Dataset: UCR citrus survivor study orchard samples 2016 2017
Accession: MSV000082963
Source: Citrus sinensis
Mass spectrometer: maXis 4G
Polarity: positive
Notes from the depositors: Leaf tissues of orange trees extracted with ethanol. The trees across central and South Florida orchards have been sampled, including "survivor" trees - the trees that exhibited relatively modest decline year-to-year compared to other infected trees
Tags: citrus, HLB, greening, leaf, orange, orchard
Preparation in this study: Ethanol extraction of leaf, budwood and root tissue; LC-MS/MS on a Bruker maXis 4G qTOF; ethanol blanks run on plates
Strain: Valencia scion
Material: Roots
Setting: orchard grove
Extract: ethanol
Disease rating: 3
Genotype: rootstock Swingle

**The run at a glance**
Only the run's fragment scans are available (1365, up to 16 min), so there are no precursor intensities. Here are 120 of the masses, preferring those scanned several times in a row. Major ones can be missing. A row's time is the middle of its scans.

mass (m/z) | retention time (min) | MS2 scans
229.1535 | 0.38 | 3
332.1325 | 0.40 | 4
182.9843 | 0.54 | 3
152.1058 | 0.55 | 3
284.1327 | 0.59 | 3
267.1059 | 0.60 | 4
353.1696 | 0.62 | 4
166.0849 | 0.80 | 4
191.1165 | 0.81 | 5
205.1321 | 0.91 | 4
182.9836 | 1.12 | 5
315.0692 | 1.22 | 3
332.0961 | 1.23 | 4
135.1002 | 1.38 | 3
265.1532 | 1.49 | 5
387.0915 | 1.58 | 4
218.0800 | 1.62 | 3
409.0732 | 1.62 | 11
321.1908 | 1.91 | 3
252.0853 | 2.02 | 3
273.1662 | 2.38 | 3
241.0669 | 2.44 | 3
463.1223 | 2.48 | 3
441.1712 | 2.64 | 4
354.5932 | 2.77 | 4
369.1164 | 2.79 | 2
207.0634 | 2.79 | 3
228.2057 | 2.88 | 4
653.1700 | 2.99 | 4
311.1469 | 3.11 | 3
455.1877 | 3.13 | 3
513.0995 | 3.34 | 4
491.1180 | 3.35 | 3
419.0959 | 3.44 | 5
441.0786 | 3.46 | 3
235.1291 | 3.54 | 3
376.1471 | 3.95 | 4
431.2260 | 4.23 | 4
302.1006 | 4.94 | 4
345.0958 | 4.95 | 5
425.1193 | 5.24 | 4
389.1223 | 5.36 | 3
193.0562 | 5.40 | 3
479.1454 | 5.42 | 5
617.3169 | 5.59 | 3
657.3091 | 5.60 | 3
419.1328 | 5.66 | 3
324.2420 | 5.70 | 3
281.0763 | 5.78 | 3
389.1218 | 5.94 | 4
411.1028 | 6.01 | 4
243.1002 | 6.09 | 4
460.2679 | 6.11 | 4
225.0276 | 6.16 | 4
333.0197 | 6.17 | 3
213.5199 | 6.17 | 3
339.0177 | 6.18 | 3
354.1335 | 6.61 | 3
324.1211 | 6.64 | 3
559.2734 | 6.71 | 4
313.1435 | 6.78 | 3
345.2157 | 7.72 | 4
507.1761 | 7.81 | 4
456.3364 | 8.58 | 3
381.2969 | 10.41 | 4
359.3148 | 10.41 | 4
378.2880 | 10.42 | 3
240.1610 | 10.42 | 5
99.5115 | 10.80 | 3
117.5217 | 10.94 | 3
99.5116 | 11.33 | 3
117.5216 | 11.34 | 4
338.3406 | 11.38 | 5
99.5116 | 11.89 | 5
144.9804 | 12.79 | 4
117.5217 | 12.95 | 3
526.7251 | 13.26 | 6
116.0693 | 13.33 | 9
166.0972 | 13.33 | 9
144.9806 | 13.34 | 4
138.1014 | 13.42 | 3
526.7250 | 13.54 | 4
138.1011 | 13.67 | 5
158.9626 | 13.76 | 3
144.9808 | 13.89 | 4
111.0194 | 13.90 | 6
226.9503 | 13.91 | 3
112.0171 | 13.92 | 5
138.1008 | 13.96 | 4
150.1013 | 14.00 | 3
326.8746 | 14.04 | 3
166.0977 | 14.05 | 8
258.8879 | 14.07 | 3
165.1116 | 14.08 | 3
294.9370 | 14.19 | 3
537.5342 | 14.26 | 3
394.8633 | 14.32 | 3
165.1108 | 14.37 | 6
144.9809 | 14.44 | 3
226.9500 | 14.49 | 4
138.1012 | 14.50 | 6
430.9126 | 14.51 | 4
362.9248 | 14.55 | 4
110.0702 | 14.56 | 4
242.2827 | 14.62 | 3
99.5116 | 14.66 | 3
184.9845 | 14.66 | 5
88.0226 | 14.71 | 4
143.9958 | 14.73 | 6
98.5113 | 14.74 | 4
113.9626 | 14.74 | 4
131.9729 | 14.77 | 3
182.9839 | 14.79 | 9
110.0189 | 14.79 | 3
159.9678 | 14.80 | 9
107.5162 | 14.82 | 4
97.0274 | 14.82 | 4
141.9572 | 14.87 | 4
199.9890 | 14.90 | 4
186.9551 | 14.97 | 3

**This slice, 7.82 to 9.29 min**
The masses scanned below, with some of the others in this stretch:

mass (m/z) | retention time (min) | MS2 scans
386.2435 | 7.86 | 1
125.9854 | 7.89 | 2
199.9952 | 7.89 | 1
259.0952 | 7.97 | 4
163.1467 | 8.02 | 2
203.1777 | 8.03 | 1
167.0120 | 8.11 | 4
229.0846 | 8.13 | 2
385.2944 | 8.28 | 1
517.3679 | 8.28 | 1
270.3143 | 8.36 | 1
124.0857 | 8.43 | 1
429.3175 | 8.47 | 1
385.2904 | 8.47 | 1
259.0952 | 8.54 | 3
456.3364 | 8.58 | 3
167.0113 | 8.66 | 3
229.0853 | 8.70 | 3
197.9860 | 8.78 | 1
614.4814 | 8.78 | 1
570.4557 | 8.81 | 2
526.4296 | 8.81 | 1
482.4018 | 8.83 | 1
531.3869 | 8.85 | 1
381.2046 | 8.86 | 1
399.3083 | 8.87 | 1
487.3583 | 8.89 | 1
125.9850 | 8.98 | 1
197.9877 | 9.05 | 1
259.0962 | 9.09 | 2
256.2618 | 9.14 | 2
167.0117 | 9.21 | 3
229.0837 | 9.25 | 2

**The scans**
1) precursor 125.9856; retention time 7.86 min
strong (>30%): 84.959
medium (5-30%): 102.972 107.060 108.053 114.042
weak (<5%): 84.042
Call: Reads as calcium adduct ion (CaC3H4NO2+). Confidence 0.65.

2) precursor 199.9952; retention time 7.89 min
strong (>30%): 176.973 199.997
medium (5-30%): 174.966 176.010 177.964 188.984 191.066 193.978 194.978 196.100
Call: No formula scored well. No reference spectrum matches.

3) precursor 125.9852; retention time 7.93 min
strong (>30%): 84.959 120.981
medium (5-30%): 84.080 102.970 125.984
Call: Reads as calcium adduct ion (CaC3H4NO2+). Confidence 0.89.

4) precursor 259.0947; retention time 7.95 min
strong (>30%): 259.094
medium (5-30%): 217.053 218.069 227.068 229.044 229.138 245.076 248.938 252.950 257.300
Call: Neutral losses: CH4O to 227.068. The ion is C15H15O4+. This scan alone may not settle the call.

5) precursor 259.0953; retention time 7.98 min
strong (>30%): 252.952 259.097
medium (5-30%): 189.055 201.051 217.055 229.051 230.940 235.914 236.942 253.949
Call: The ion is C15H15O4+. This scan alone may not settle the call.

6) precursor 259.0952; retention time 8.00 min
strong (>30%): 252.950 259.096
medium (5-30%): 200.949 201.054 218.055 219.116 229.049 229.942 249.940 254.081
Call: The ion is C15H15O4+. This scan alone may not settle the call.

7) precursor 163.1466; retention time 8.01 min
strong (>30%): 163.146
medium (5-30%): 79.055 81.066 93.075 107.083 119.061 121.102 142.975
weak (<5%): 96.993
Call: Neutral losses: C4H8 to 107.083. Tentative composition C12H19+. This scan alone may not settle the call.

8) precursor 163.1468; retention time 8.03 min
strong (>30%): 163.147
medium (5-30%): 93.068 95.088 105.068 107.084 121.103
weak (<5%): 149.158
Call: Neutral losses: C4H8 to 107.084. Tentative composition C12H19+. This scan alone may not settle the call. Confidence 0.80.

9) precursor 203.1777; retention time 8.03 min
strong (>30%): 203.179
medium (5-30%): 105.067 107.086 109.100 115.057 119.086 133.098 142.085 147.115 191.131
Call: Neutral losses: C4H8 to 147.115. The ion is C15H23+. This scan alone may not settle the call.

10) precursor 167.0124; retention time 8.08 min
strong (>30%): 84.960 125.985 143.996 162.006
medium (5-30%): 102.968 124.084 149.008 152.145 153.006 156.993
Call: Reads as calcium adduct ion (CaC5H7N2O2+). This scan alone may not settle the call. Confidence 0.84.

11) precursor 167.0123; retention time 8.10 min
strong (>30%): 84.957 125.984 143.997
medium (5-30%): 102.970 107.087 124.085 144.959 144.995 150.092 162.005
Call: Reads as inorganic or metal-containing ion. Confidence 0.80.

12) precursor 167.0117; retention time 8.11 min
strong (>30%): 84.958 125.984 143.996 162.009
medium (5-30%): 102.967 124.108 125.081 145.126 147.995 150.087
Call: Reads as inorganic or metal-containing ion. Confidence 0.80.

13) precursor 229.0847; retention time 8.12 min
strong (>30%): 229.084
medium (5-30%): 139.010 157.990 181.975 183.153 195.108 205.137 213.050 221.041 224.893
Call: The ion is C14H13O3+. This scan alone may not settle the call.

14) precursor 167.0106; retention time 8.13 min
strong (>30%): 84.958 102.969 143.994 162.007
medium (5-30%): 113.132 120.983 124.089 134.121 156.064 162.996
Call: Reads as calcium adduct ion (CaC5H7N2O2+). Confidence 0.86.

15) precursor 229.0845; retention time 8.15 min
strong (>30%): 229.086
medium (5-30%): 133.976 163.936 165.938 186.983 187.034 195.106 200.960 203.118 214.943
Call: The ion is C14H13O3+. This scan alone may not settle the call.

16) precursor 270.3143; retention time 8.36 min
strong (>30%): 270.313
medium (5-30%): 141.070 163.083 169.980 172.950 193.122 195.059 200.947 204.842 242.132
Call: Tentative composition C18H40N+.

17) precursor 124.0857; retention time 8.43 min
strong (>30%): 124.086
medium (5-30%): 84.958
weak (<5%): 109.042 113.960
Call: Tentative composition C6H10N3+. This scan alone may not settle the call.

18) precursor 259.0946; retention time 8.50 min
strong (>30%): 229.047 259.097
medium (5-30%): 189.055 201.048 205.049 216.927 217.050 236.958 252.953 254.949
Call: The ion is C15H15O4+. This scan alone may not settle the call.

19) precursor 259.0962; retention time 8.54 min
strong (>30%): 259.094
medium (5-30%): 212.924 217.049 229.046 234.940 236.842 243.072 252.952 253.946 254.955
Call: Neutral losses: C3H6 to 217.049. The ion is C15H15O4+. This scan alone may not settle the call. Some main peaks are unassigned, so the spectrum may be mixed.

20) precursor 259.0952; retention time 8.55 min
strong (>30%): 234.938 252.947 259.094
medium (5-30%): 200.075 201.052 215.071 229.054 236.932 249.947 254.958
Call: The ion is C15H15O4+. This scan alone may not settle the call. Some main peaks are unassigned, so the spectrum may be mixed.

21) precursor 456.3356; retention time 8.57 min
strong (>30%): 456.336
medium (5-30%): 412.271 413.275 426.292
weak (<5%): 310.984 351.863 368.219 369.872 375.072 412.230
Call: Tentative composition C31H42N3+.

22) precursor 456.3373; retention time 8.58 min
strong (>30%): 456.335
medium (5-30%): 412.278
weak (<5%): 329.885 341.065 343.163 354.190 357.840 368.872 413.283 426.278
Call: Ion C31H42N3+, likely [M]+ of C31H42N3; structure open.

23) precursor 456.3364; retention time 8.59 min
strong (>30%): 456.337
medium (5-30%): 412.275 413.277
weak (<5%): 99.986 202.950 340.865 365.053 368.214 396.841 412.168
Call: Tentative composition C31H42N3+.

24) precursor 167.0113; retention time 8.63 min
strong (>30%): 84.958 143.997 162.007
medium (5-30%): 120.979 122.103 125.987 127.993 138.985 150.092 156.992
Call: Reads as inorganic or metal-containing ion. Confidence 0.80.

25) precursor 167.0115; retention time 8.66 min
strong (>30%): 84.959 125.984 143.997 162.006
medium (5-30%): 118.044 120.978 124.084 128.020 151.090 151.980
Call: Reads as calcium adduct ion (CaC5H7N2O2+). This scan alone may not settle the call. Confidence 0.70.

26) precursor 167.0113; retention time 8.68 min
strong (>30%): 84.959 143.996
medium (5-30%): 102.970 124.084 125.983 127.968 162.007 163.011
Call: Reads as inorganic or metal-containing ion. Confidence 0.80.

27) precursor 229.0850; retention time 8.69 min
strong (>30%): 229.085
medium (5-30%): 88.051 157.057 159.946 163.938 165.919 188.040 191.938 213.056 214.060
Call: The ion is C14H13O3+. This scan alone may not settle the call. Some main peaks are unassigned, so the spectrum may be mixed.

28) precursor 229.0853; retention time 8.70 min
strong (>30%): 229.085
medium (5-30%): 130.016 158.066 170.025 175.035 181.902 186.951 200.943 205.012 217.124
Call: The ion is C14H13O3+. This scan alone may not settle the call.

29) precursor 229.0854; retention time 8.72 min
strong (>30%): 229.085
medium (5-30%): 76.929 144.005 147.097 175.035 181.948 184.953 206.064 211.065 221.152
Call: The ion is C14H13O3+. This scan alone may not settle the call.

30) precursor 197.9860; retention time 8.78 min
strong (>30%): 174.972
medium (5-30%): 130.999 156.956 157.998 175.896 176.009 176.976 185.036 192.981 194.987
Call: Reads as inorganic or metal-containing ion. Confidence 0.80.

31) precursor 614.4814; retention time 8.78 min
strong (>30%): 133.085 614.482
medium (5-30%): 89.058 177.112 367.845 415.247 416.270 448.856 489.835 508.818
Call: Assigned ions: 133.085 C6H13O3+, 89.058 C4H9O2+. Tentative composition C31H68NO10+. Some main peaks are unassigned, so the spectrum may be mixed.

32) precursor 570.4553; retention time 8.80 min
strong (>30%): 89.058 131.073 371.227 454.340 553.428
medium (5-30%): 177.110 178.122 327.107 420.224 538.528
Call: Neutral losses: NH3 to 553.428. Low-mass fragments fit 89.058 C4H9O2+. Commonly read as 89.058 (polyethylene glycol unit), though other structures fit. No formula scored well. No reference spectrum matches.

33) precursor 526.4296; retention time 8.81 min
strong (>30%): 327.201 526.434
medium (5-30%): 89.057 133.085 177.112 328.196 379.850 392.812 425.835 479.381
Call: Tentative composition C27H60NO8+. This spectrum alone may not be enough to confirm it. Confidence 0.60.
Ranked candidates for C27H56O8 [M+NH4]+: CCCCCCCCCCCCCOCCOCCOCCOCCOCCOCCOCCO 6% | CCCCCCCCCCCC(C)OCCOCCOCCOCCOCCOCCOCCO (in silico) 5% | CC(C)CCCCCCCCCCOCCOCCOCCOCCOCCOCCOCCO 3% | none of these 86%

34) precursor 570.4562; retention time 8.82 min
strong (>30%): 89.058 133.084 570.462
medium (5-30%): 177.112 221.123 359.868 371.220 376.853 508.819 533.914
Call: Tentative composition C29H64NO9+. This spectrum alone may not be enough to confirm it. Some main peaks are unassigned, so the spectrum may be mixed.

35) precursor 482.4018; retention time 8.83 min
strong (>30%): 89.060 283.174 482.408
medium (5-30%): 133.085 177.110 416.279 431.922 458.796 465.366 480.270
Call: Tentative composition C25H56NO7+. This spectrum alone may not be enough to confirm it.

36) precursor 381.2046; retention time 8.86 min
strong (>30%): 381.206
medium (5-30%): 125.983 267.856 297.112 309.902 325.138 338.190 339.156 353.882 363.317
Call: Neutral losses: C3H6 to 339.156. Tentative composition C24H29O4+. This scan alone may not settle the call. Some main peaks are unassigned, so the spectrum may be mixed.

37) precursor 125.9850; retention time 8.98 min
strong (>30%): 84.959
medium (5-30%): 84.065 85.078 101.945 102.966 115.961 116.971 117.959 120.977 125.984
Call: Reads as inorganic or metal-containing ion. Confidence 0.80.

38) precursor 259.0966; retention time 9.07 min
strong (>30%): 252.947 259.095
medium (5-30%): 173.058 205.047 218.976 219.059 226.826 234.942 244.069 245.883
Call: Tentative composition C15H15O4+. Some main peaks are unassigned, so the spectrum may be mixed.

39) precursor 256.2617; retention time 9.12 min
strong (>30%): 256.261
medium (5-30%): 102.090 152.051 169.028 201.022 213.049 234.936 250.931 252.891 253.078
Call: Tentative composition C16H34NO+. This scan alone may not settle the call.

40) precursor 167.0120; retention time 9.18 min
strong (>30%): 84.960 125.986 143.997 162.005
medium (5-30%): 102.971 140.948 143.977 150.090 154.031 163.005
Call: Reads as inorganic or metal-containing ion. Confidence 0.80.

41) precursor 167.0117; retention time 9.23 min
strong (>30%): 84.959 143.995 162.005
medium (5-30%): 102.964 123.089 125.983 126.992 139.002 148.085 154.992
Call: Reads as calcium adduct ion (CaC5H7N2O2+). This scan alone may not settle the call. Confidence 0.78.

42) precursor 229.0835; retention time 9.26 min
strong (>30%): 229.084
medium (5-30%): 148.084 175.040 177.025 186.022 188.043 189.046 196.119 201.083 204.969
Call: The ion is C14H13O3+. This scan alone may not settle the call.

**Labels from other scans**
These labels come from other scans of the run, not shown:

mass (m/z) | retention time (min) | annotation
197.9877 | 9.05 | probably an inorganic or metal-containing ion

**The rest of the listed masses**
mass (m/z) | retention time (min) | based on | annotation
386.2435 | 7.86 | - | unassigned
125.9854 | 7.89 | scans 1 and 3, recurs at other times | probably a calcium adduct ion (perhaps background, or a peak's tail)
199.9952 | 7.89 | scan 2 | unassigned
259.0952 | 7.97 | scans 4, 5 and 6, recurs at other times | probably C15H15O4+ (perhaps background, or a peak's tail)
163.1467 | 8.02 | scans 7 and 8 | tentatively C12H19+
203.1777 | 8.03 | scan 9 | probably C15H23+
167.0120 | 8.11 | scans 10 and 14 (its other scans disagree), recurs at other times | probably a calcium adduct ion (perhaps background, or a peak's tail)
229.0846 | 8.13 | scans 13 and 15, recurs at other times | probably C14H13O3+ (perhaps background, or a peak's tail)
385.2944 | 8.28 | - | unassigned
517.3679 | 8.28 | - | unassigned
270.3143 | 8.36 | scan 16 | tentatively C18H40N+
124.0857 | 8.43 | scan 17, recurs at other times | tentatively C6H10N3+ (perhaps background, or a peak's tail)
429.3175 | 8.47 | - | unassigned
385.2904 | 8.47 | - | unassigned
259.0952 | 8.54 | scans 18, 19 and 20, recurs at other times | probably C15H15O4+ (perhaps background, or a peak's tail)
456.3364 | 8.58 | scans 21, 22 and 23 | probably C31H42N3 [M]+
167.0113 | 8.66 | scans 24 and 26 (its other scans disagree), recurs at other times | probably an inorganic or metal-containing ion (perhaps background, or a peak's tail)
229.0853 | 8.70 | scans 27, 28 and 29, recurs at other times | probably C14H13O3+ (the spectrum may be mixed) (perhaps background, or a peak's tail)
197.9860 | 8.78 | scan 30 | probably an inorganic or metal-containing ion
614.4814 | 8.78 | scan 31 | tentatively C31H68NO10+ (the spectrum may be mixed)
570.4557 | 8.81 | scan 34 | tentatively C29H64NO9+ (the spectrum may be mixed)
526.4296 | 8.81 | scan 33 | tentatively C27H60NO8+
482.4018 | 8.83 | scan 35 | tentatively C25H56NO7+
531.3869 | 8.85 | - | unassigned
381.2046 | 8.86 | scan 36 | tentatively C24H29O4+ (the spectrum may be mixed)
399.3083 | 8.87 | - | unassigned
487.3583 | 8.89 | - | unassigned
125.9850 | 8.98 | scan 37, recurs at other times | probably an inorganic or metal-containing ion (perhaps background, or a peak's tail)
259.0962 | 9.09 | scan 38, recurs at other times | tentatively C15H15O4+ (the spectrum may be mixed) (perhaps background, or a peak's tail)
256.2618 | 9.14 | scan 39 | tentatively C16H34NO+
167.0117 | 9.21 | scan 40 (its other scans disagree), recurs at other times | probably an inorganic or metal-containing ion (perhaps background, or a peak's tail)
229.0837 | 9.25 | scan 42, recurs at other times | probably C14H13O3+ (perhaps background, or a peak's tail)